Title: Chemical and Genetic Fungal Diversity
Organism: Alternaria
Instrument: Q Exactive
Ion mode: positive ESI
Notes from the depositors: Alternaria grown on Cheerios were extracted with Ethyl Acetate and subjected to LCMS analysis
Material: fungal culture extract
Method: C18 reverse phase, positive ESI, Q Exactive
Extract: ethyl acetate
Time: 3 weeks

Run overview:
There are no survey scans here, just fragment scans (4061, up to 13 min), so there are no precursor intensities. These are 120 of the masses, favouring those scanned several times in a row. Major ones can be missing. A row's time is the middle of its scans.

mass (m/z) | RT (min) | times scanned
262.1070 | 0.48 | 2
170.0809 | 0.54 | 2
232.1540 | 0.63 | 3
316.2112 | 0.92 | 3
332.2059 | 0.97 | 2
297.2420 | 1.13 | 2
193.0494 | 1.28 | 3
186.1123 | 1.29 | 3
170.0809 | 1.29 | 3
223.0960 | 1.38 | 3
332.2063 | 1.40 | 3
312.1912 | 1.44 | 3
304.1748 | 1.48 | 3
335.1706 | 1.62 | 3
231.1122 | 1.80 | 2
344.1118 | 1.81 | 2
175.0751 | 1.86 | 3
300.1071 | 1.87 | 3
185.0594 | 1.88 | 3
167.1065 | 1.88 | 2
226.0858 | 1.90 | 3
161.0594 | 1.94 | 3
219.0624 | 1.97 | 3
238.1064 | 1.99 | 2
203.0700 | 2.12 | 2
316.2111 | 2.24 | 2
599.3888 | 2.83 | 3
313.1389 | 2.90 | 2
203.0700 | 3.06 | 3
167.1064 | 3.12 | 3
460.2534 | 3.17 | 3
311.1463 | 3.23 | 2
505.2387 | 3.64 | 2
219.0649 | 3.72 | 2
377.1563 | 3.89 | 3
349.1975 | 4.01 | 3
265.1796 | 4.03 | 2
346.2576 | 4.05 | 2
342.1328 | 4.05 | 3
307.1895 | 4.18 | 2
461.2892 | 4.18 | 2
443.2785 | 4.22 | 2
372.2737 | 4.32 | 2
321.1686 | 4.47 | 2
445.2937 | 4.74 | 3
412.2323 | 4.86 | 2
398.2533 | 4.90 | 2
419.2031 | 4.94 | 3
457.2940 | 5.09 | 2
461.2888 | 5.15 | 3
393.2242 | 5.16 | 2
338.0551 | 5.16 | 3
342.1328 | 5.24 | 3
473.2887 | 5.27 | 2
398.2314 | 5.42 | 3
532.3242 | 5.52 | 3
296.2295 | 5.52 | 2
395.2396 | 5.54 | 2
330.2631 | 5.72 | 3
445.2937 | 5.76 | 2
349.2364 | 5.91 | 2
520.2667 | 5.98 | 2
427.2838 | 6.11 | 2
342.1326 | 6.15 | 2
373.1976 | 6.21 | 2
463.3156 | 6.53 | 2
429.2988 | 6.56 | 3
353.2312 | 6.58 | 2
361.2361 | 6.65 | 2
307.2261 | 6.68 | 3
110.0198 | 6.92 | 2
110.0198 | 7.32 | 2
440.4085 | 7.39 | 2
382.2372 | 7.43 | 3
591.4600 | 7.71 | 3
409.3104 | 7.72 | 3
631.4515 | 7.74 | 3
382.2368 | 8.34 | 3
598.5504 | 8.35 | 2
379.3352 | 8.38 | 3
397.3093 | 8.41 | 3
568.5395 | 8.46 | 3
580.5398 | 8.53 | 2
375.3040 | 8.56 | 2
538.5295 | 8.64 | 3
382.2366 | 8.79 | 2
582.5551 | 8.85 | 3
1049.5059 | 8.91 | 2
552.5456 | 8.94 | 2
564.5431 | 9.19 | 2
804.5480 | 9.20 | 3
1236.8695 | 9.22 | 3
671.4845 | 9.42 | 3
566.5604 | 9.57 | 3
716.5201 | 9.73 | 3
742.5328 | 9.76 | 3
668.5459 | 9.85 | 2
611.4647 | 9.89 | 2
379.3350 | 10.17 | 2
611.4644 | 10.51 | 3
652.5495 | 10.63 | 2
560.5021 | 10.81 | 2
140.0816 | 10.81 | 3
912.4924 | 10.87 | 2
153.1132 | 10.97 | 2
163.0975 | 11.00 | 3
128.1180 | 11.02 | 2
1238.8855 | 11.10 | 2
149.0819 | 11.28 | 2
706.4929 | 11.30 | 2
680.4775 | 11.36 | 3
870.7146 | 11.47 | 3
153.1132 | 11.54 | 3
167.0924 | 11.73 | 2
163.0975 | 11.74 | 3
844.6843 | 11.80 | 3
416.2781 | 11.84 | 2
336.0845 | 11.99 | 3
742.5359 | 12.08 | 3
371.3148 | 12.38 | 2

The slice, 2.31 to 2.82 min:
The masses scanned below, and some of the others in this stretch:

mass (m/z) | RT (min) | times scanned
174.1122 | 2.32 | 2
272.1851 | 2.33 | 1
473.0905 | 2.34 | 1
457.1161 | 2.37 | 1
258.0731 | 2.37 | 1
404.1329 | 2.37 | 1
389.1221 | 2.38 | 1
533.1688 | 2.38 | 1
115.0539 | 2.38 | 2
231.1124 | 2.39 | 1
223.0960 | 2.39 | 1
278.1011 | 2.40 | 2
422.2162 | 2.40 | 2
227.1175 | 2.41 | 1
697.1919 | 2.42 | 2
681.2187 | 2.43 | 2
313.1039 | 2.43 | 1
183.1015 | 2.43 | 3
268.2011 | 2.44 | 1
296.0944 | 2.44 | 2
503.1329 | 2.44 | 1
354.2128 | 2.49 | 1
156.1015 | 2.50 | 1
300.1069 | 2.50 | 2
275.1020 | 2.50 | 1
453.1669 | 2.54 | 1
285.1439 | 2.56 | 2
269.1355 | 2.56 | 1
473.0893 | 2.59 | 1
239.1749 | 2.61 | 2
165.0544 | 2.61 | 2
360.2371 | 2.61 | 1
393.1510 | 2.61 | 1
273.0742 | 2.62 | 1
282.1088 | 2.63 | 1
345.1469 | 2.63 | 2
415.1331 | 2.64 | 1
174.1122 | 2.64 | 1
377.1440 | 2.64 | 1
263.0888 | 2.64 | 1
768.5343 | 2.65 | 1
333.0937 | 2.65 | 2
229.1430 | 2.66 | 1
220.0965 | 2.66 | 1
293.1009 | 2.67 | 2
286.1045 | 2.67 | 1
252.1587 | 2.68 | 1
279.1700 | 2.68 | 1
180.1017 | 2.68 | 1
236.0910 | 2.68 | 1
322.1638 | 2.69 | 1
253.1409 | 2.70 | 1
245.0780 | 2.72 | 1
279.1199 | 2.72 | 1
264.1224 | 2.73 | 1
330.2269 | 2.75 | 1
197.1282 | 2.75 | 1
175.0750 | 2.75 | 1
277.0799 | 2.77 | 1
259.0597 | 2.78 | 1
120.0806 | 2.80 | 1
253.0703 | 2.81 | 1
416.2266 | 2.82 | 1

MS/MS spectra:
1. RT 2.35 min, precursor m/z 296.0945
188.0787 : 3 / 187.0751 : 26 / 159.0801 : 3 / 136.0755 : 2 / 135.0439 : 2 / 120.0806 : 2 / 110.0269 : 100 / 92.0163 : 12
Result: Best formula C14H17NO4S as [M+H]+; not identified further.
Assigned peaks: 187.0751 = C12H11O2+ | 110.0269 = C2H8NO2S+ | 92.0163 = C2H6NOS+

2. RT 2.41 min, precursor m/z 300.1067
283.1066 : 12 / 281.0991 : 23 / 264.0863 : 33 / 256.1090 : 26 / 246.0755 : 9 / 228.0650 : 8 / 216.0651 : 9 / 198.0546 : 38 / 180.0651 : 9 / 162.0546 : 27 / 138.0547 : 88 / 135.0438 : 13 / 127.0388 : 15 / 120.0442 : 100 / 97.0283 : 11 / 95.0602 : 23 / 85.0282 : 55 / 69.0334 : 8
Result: Ion C13H18NO7+, likely [M+H]+ of C13H17NO7; structure open.
Assigned peaks: 264.0863 = C13H14NO5+ | 246.0755 = C13H12NO4+ | 228.0650 = C13H10NO3+ | 216.0651 = C12H10NO3+ | 198.0546 = C12H8NO2+ | 180.0651 = C9H10NO3+ | 162.0546 = C9H8NO2+ | 138.0547 = C7H8NO2+ | 135.0438 = C8H7O2+ | 127.0388 = C6H7O3+ | 120.0442 = C7H6NO+ | 97.0283 = C5H5O2+ | 85.0282 = C4H5O2+ | 69.0334 = C4H5O+
Structure candidates for C13H17NO7 [M+H]+, most likely first: O=C(O)c1ccccc1NC1OC(CO)C(O)C(O)C1O 36% | anthraniloyl-O-glucose, Nc1ccccc1C(=O)OC1OC(CO)C(O)C(O)C1O 5% | not listed 59%

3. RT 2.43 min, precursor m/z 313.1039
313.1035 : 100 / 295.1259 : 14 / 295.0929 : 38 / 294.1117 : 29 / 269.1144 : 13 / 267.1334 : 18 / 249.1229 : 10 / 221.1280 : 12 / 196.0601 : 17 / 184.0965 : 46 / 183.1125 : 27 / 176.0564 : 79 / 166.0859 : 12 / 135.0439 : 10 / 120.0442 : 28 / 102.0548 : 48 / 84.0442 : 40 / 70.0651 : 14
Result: [M+H]+ of C14H12N6O3; best candidate, uncertain: Pteroic acid, Nc1nc(O)c2nc(CNc3ccc(C(=O)O)cc3)cnc2n1.
Assigned peaks: 313.1035 = precursor | 295.0929 = C14H11N6O2+ | 269.1144 = C13H13N6O+ | 176.0564 = C7H6N5O+ | 135.0439 = C8H7O2+ | 120.0442 = C7H6NO+ | 102.0548 = C4H8NO2+ | 84.0442 = C4H6NO+ | 70.0651 = C4H8N+
Structure candidates for C14H12N6O3 [M+H]+, most likely first: Pteroic acid, Nc1nc(O)c2nc(CNc3ccc(C(=O)O)cc3)cnc2n1 58% | 4-[(2-amino-4-oxo-3H-pteridin-7-yl)methylamino]benzoic acid, Nc1nc2nc(CNc3ccc(C(=O)O)cc3)cnc2c(=O)[nH]1 3% | not listed 39%

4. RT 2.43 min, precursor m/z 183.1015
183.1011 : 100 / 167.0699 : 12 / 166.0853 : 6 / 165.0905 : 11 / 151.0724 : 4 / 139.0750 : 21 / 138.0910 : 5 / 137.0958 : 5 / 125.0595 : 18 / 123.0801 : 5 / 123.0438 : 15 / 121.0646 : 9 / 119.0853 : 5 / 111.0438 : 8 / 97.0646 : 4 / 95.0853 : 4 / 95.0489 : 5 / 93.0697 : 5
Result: The ion is C10H15O3+.
Assigned peaks: 183.1011 = precursor | 167.0699 = C9H11O3+ | 165.0905 = C10H13O2+ | 139.0750 = C8H11O2+ | 137.0958 = C9H13O+ | 125.0595 = C7H9O2+ | 123.0801 = C8H11O+ | 123.0438 = C7H7O2+ | 121.0646 = C8H9O+ | 119.0853 = C9H11+ | 111.0438 = C6H7O2+ | 97.0646 = C6H9O+ | 95.0853 = C7H11+ | 95.0489 = C6H7O+ | 93.0697 = C7H9+

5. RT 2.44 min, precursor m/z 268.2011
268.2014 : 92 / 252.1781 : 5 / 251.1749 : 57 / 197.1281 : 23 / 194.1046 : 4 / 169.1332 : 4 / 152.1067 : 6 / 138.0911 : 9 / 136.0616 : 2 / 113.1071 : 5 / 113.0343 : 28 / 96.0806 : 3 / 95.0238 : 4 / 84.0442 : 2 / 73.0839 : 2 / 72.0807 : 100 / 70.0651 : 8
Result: Ion C14H26N3O2+, likely [M+H]+ of C14H25N3O2; structure open.
Assigned peaks: 268.2014 = precursor | 251.1749 = C14H23N2O2+ | 197.1281 = C10H17N2O2+ | 152.1067 = C9H14NO+ | 138.0911 = C8H12NO+ | 113.1071 = C6H13N2+ | 113.0343 = C4H5N2O2+ | 95.0238 = C4H3N2O+ | 72.0807 = C4H10N+ | 70.0651 = C4H8N+

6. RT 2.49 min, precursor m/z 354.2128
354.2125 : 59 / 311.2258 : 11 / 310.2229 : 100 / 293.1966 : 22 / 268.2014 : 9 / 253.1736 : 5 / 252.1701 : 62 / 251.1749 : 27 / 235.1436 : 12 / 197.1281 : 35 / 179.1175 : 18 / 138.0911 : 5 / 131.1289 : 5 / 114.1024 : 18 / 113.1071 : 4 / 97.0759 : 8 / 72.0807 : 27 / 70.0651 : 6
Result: Best ion formula, uncertain: C16H28N5O4+.
Assigned peaks: 354.2125 = precursor | 310.2229 = C15H28N5O2+ | 293.1966 = C15H25N4O2+ | 268.2014 = C14H26N3O2+ | 252.1701 = C13H22N3O2+ | 251.1749 = C14H23N2O2+ | 235.1436 = C13H19N2O2+ | 197.1281 = C10H17N2O2+ | 179.1175 = C10H15N2O+ | 138.0911 = C8H12NO+ | 131.1289 = C5H15N4+ | 114.1024 = C5H12N3+ | 113.1071 = C6H13N2+ | 97.0759 = C5H9N2+ | 72.0807 = C4H10N+ | 70.0651 = C4H8N+

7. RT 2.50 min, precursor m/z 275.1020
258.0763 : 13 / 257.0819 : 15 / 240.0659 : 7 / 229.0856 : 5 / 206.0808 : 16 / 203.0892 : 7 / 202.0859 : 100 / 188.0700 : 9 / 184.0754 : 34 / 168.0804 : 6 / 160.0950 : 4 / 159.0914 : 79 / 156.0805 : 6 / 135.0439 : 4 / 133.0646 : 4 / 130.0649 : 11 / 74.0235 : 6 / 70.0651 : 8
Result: Ion C14H15N2O4+; neutral C14H14N2O4, RDBE 9; structure open.
Assigned peaks: 258.0763 = C14H12NO4+ | 240.0659 = C14H10NO3+ | 206.0808 = C11H12NO3+ | 202.0859 = C12H12NO2+ | 188.0700 = C11H10NO2+ | 184.0754 = C12H10NO+ | 168.0804 = C12H10N+ | 159.0914 = C10H11N2+ | 156.0805 = C11H10N+ | 135.0439 = C8H7O2+ | 133.0646 = C9H9O+ | 130.0649 = C9H8N+ | 74.0235 = C2H4NO2+ | 70.0651 = C4H8N+

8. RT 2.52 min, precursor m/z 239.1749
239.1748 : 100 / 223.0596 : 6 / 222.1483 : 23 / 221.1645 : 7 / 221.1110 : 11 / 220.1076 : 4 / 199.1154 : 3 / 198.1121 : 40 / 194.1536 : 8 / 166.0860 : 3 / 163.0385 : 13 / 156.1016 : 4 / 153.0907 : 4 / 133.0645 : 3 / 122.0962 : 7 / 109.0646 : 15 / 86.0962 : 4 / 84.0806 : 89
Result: Best ion formula, uncertain: C13H23N2O2+. This ion alone may not settle the call.
Assigned peaks: 239.1748 = precursor | 222.1483 = C13H20NO2+ | 221.1645 = C13H21N2O+ | 194.1536 = C12H20NO+ | 156.1016 = C8H14NO2+ | 153.0907 = C9H13O2+ | 122.0962 = C8H12N+ | 109.0646 = C7H9O+ | 86.0962 = C5H12N+ | 84.0806 = C5H10N+

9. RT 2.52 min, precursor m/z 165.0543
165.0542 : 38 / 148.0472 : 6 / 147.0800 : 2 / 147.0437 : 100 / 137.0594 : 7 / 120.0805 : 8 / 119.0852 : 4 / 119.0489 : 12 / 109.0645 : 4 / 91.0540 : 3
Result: The ion is C9H9O3+. Likely class: Cinnamic acids and derivatives.
Assigned peaks: 165.0542 = precursor | 147.0437 = C9H7O2+ | 137.0594 = C8H9O2+ | 119.0489 = C8H7O+ | 109.0645 = C7H9O+

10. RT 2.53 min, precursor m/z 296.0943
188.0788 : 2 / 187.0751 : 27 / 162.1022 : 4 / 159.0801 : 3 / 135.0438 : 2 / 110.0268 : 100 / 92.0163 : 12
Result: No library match. Formula candidates: C14H18NO4S+, score 0.86. Top candidate: [M+H]+ of C14H17NO4S. If C14H18NO4S+: fragment formulas: 187.0751 C12H11O2+, 110.0268 C2H8NO2S+, 92.0163 C2H6NOS+.

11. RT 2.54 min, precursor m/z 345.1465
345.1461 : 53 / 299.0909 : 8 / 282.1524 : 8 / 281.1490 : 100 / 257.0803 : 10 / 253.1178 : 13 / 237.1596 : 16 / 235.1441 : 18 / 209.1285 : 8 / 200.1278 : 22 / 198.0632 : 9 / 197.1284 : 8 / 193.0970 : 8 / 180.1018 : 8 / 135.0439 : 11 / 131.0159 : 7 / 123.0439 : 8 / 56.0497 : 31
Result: Best ion formula, uncertain: C15H25N2O5S+.
Assigned peaks: 345.1461 = precursor | 281.1490 = C14H21N2O4+ | 253.1178 = C12H17N2O4+ | 237.1596 = C13H21N2O2+ | 235.1441 = C13H19N2O2+ | 209.1285 = C11H17N2O2+ | 200.1278 = C10H18NO3+ | 197.1284 = C10H17N2O2+ | 193.0970 = C10H13N2O2+ | 180.1018 = C10H14NO2+ | 135.0439 = C8H7O2+ | 131.0159 = C5H7O2S+ | 123.0439 = C7H7O2+ | 56.0497 = C3H6N+

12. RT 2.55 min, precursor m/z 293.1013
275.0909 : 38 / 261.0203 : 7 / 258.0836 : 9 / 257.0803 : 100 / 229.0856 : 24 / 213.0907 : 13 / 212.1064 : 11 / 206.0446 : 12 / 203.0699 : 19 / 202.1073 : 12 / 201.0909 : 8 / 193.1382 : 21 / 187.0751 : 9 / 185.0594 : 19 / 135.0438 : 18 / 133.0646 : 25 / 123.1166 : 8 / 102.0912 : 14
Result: Ion C15H17O6+, likely [M+H]+ of C15H16O6; structure open.
Assigned peaks: 275.0909 = C15H15O5+ | 257.0803 = C15H13O4+ | 229.0856 = C14H13O3+ | 213.0907 = C14H13O2+ | 203.0699 = C12H11O3+ | 201.0909 = C13H13O2+ | 187.0751 = C12H11O2+ | 185.0594 = C12H9O2+ | 135.0438 = C8H7O2+ | 133.0646 = C9H9O+
Structure candidates for C15H16O6 [M+H]+, most likely first: Altenuene, COc1cc(O)c2c(c1)C1=CC(O)C(O)CC1(C)OC2=O 47% | not listed 53%

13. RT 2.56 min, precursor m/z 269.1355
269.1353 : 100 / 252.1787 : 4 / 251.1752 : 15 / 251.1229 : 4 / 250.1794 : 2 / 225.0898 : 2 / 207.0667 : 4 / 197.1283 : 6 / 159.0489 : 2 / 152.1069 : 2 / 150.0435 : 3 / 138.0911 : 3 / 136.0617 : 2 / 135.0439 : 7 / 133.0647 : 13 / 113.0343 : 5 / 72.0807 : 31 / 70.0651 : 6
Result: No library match. Formula: undetermined. Fragments with one fitting formula: 152.1069 C9H14NO+, 138.0911 C8H12NO+, 136.0617 C5H6N5+, 72.0807 C4H10N+, 70.0651 C4H8N+.

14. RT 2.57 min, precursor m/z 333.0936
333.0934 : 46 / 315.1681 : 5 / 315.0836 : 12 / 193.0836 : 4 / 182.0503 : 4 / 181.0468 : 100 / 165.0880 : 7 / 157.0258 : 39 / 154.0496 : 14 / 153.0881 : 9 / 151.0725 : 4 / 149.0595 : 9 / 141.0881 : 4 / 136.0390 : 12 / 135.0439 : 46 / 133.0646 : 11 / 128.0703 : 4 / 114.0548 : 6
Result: Ion C15H18NaO7+, likely [M+Na]+ of C15H18O7; structure open. Likely class: Benzene and substituted derivatives.
Assigned peaks: 333.0934 = precursor | 315.0836 = C15H16NaO6+ | 181.0468 = C7H10NaO4+ | 165.0880 = C8H14NaO2+ | 157.0258 = C8H6NaO2+ | 153.0881 = C7H14NaO2+ | 151.0725 = C7H12NaO2+ | 149.0595 = C9H9O2+ | 135.0439 = C8H7O2+ | 133.0646 = C9H9O+

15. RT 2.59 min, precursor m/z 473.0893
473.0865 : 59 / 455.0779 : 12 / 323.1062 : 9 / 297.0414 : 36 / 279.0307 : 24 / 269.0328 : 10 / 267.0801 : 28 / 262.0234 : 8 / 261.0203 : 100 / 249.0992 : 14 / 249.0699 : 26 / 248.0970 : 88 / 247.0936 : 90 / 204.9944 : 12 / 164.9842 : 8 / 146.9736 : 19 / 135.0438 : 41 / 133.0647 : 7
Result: Likely calcium adduct ion: CaC17H25N2O9S+.

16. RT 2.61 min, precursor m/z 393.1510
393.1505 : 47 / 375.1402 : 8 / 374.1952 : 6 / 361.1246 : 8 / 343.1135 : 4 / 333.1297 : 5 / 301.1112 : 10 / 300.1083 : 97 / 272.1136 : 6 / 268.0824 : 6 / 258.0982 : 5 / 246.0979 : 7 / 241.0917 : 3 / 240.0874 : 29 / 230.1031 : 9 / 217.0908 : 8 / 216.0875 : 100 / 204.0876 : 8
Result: [M+H]+ of C16H20N6O6; best candidate, uncertain: COC(=O)NC(C(=O)OC)C(O)Cc1c(C)nc2n(C)c3nc[nH]c3c(=O)n12. Likely class: Carboxylic acids and derivatives.
Assigned peaks: 393.1505 = precursor | 375.1402 = C16H19N6O5+ | 361.1246 = C15H17N6O5+ | 333.1297 = C14H17N6O4+ | 300.1083 = C14H14N5O3+ | 272.1136 = C13H14N5O2+ | 268.0824 = C13H10N5O2+ | 258.0982 = C12H12N5O2+ | 246.0979 = C11H12N5O2+ | 240.0874 = C12H10N5O+ | 230.1031 = C11H12N5O+ | 216.0875 = C10H10N5O+ | 204.0876 = C9H10N5O+
Structure candidates for C16H20N6O6 [M+H]+, most likely first: COC(=O)NC(C(=O)OC)C(O)Cc1c(C)nc2n(C)c3nc[nH]c3c(=O)n12 67% | COC(=O)NC(CC(O)c1c(C)nc2n(C)c3nc[nH]c3c(=O)n12)C(=O)OC (in silico) 3% | not listed 30%

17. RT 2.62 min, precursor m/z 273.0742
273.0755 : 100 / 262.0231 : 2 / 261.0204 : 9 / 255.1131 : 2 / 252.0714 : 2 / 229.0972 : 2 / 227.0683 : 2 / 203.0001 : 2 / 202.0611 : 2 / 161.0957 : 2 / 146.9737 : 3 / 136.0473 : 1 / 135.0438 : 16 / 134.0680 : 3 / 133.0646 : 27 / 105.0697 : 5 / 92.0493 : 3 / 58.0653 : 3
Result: Ion C15H13O5+, likely [M+H]+ of C15H12O5; structure open.
Assigned peaks: 273.0755 = precursor | 135.0438 = C8H7O2+ | 133.0646 = C9H9O+ | 105.0697 = C8H9+
Structure candidates for C15H12O5 [M+H]+, most likely first: alternariol monomethyl ether, COc1cc(O)c2c(=O)oc3cc(O)cc(C)c3c2c1 14% | Rubrofusarin, COc1cc(O)c2c(O)c3c(=O)cc(C)oc3cc2c1 6% | not listed 80%

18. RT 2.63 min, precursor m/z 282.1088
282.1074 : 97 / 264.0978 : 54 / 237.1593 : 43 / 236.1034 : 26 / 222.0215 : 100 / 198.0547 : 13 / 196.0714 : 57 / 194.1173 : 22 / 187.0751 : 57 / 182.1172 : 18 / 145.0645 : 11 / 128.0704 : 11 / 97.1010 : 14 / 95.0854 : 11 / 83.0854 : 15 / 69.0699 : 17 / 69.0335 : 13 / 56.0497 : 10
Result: Best ion formula, uncertain: C12H16N3O5+. This scan alone may not settle the call.
Assigned peaks: 282.1074 = precursor | 264.0978 = C12H14N3O4+ | 236.1034 = C11H14N3O3+ | 196.0714 = C8H10N3O3+ | 194.1173 = C11H16NO2+ | 182.1172 = C10H16NO2+ | 145.0645 = C10H9O+ | 128.0704 = C6H10NO2+ | 97.1010 = C7H13+ | 95.0854 = C7H11+ | 83.0854 = C6H11+ | 69.0699 = C5H9+ | 69.0335 = C4H5O+ | 56.0497 = C3H6N+

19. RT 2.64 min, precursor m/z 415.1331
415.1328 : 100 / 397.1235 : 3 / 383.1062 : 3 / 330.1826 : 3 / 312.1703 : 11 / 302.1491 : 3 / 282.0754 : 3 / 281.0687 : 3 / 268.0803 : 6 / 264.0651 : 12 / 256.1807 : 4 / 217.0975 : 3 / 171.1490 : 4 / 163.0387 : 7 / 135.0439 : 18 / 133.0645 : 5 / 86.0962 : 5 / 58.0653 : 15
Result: Elutes with scan 16, and the two masses fit one molecule, C16H20N6O6, as [M+H]+ there and [M+Na]+ here. [M+Na]+ of C16H20N6O6; best candidate, uncertain: COC(=O)NC(C(=O)OC)C(O)Cc1c(C)nc2n(C)c3nc[nH]c3c(=O)n12. This ion alone may not settle the call.
Assigned peaks: 415.1328 = precursor | 397.1235 = C16H18N6NaO5+ | 383.1062 = C15H16N6NaO5+ | 163.0387 = C9H7O3+ | 135.0439 = C8H7O2+ | 133.0645 = C9H9O+ | 86.0962 = C5H12N+ | 58.0653 = C3H8N+

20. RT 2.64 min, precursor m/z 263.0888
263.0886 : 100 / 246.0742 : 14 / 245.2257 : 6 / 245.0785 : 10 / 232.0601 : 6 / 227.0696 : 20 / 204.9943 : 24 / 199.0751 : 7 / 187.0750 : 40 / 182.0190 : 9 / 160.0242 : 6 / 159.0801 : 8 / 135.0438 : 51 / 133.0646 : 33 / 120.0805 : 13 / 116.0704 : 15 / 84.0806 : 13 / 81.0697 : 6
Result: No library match. Formula: undetermined. Losses from the precursor: H2O to 245.0785. Fragments with one fitting formula: 120.0805 C8H10N+, 116.0704 C5H10NO2+, 84.0806 C5H10N+, 81.0697 C6H9+.

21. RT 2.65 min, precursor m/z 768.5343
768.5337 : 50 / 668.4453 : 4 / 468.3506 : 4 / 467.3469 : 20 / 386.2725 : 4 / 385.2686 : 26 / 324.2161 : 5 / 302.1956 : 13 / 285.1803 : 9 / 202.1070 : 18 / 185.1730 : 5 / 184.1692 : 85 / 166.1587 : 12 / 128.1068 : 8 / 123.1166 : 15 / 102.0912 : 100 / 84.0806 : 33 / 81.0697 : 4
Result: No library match. Formula: undetermined. Fragments with one fitting formula: 166.1587 C11H20N+, 128.1068 C7H14NO+, 123.1166 C9H15+, 102.0912 C5H12NO+, 84.0806 C5H10N+.

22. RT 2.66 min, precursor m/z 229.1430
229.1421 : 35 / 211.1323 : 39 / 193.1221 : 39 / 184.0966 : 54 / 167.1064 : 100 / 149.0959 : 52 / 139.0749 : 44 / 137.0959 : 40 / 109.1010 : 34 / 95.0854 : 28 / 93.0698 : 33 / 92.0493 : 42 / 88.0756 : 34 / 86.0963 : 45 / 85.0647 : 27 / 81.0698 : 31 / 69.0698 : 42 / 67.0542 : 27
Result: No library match. Formula: undetermined. Losses from the precursor: H2O to 211.1323, 2 H2O to 193.1221. Fragments with one fitting formula: 167.1064 C10H15O2+, 137.0959 C9H13O+, 109.1010 C8H13+, 95.0854 C7H11+, 93.0698 C7H9+, 92.0493 C6H6N+, 86.0963 C5H12N+, 85.0647 C5H9O+, 81.0698 C6H9+, 69.0698 C5H9+, 67.0542 C5H7+.

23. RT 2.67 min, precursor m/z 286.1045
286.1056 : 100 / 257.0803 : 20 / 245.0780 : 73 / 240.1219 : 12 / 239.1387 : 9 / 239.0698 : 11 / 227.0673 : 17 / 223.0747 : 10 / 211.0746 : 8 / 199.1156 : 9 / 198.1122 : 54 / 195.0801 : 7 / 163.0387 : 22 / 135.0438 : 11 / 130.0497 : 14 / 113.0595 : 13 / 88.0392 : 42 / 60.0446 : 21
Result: The ion is C14H17NNaO4+. This ion alone may not settle the call.
Assigned peaks: 286.1056 = precursor | 245.0780 = C12H14NaO4+ | 227.0673 = C12H12NaO3+ | 211.0746 = C14H11O2+ | 198.1122 = C10H16NO3+ | 195.0801 = C14H11O+ | 163.0387 = C9H7O3+ | 135.0438 = C8H7O2+ | 130.0497 = C5H8NO3+ | 113.0595 = C6H9O2+ | 88.0392 = C3H6NO2+ | 60.0446 = C2H6NO+

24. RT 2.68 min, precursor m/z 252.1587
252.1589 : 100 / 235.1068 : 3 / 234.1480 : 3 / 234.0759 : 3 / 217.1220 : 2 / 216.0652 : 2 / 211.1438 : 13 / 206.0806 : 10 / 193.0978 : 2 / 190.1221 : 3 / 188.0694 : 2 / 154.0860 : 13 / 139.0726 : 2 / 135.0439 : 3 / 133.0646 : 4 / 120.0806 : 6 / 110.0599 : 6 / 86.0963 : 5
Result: Best ion formula, uncertain: C14H22NO3+.
Assigned peaks: 252.1589 = precursor | 234.1480 = C14H20NO2+ | 217.1220 = C14H17O2+ | 190.1221 = C12H16NO+ | 154.0860 = C8H12NO2+ | 135.0439 = C8H7O2+ | 133.0646 = C9H9O+ | 120.0806 = C8H10N+ | 110.0599 = C6H8NO+ | 86.0963 = C5H12N+

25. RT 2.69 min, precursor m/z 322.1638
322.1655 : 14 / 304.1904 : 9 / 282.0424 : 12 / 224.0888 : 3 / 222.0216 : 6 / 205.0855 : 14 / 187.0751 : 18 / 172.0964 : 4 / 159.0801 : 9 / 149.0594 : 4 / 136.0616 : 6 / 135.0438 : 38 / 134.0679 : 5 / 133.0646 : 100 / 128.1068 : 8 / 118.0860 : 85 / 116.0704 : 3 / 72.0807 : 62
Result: Ion C17H24NO5+, likely [M+H]+ of C17H23NO5; structure open.
Assigned peaks: 322.1655 = precursor | 205.0855 = C12H13O3+ | 187.0751 = C12H11O2+ | 172.0964 = C8H14NO3+ | 159.0801 = C11H11O+ | 135.0438 = C8H7O2+ | 133.0646 = C9H9O+ | 128.1068 = C7H14NO+ | 118.0860 = C5H12NO2+ | 72.0807 = C4H10N+

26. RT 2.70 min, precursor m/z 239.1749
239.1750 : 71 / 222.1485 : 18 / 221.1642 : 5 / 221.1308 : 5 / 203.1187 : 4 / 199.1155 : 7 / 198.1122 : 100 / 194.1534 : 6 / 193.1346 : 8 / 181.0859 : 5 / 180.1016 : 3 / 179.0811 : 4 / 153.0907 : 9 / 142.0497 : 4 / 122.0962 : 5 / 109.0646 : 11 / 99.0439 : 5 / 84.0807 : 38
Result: Best ion formula, uncertain: C13H23N2O2+. This ion alone may not settle the call.

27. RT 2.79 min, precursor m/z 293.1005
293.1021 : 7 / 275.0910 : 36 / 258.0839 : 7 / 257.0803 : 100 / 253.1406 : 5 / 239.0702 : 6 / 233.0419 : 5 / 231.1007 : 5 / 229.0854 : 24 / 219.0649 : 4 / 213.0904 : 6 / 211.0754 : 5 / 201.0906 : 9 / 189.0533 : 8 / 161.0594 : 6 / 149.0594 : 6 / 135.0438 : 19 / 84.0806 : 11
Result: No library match. Formula: undetermined. Losses from the precursor: H2O to 275.0910, 2 H2O to 257.0803, CH2O2 + H2O to 229.0854. Fragments with one fitting formula: 84.0806 C5H10N+.

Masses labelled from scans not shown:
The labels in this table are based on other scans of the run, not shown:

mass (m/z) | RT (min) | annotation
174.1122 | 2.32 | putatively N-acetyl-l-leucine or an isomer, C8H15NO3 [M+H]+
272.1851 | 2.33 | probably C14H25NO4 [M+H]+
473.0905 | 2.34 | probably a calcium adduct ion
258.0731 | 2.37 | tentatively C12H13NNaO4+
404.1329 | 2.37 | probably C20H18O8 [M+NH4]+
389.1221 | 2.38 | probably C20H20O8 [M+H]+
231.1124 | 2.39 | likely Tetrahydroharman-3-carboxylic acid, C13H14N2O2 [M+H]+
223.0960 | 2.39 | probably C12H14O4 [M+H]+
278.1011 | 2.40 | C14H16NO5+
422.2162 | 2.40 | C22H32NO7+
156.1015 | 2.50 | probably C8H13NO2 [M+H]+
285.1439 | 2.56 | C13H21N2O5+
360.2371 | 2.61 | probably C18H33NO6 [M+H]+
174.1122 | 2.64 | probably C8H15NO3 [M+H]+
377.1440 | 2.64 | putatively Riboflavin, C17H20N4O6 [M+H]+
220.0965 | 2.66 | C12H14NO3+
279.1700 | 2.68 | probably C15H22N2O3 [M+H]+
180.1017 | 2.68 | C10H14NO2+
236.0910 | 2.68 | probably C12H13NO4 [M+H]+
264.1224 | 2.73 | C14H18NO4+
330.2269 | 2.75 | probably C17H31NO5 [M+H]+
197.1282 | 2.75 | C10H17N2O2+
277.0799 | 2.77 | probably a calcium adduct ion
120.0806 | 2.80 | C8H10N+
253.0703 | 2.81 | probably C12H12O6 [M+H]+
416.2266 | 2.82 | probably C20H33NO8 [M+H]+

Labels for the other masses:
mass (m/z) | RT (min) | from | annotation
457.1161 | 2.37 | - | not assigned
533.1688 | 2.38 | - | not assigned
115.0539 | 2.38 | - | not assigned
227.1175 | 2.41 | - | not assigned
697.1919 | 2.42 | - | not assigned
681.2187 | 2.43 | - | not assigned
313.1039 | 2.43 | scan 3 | tentatively Pteroic acid, C14H12N6O3 [M+H]+
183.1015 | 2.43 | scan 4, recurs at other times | C10H15O3+ (perhaps background, or a peak's tail)
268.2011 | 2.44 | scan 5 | probably C14H25N3O2 [M+H]+
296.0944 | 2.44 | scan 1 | probably C14H17NO4S [M+H]+
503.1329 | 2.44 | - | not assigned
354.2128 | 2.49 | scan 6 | tentatively C16H28N5O4+
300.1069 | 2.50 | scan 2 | probably C13H17NO7 [M+H]+
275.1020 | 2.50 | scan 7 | C14H15N2O4+
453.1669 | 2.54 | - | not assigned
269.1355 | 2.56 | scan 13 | not assigned
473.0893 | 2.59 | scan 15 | probably a calcium adduct ion
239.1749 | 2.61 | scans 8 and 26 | tentatively C13H23N2O2+
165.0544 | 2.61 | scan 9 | C9H9O3+
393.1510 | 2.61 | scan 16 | tentatively COC(=O)NC(C(=O)OC)C(O)Cc1c(C)nc2n(C)c3nc[nH]c3c(=O)n12, C16H20N6O6 [M+H]+
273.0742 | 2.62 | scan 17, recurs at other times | probably C15H12O5 [M+H]+ (perhaps background, or a peak's tail)
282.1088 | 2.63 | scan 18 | tentatively C12H16N3O5+
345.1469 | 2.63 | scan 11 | tentatively C15H25N2O5S+
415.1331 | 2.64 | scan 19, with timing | probably [M+Na]+ of the molecule that gives 393.1510 (C16H20N6O6)
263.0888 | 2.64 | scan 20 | not assigned
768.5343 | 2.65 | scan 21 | not assigned
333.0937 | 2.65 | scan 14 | probably C15H18O7 [M+Na]+
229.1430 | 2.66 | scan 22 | not assigned
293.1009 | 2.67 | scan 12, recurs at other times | probably C15H16O6 [M+H]+ (perhaps background, or a peak's tail)
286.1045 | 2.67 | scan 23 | probably C14H17NNaO4+
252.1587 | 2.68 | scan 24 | tentatively C14H22NO3+
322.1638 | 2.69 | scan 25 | probably C17H23NO5 [M+H]+
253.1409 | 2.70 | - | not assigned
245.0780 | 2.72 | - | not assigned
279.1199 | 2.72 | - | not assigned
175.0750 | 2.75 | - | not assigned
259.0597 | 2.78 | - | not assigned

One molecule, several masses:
- At 2.61 min, 2 masses probably come from one molecule, tentatively COC(=O)NC(C(=O)OC)C(O)Cc1c(C)nc2n(C)c3nc[nH]c3c(=O)n12 (C16H20N6O6): 393.1510 [M+H]+ and 415.1331 [M+Na]+.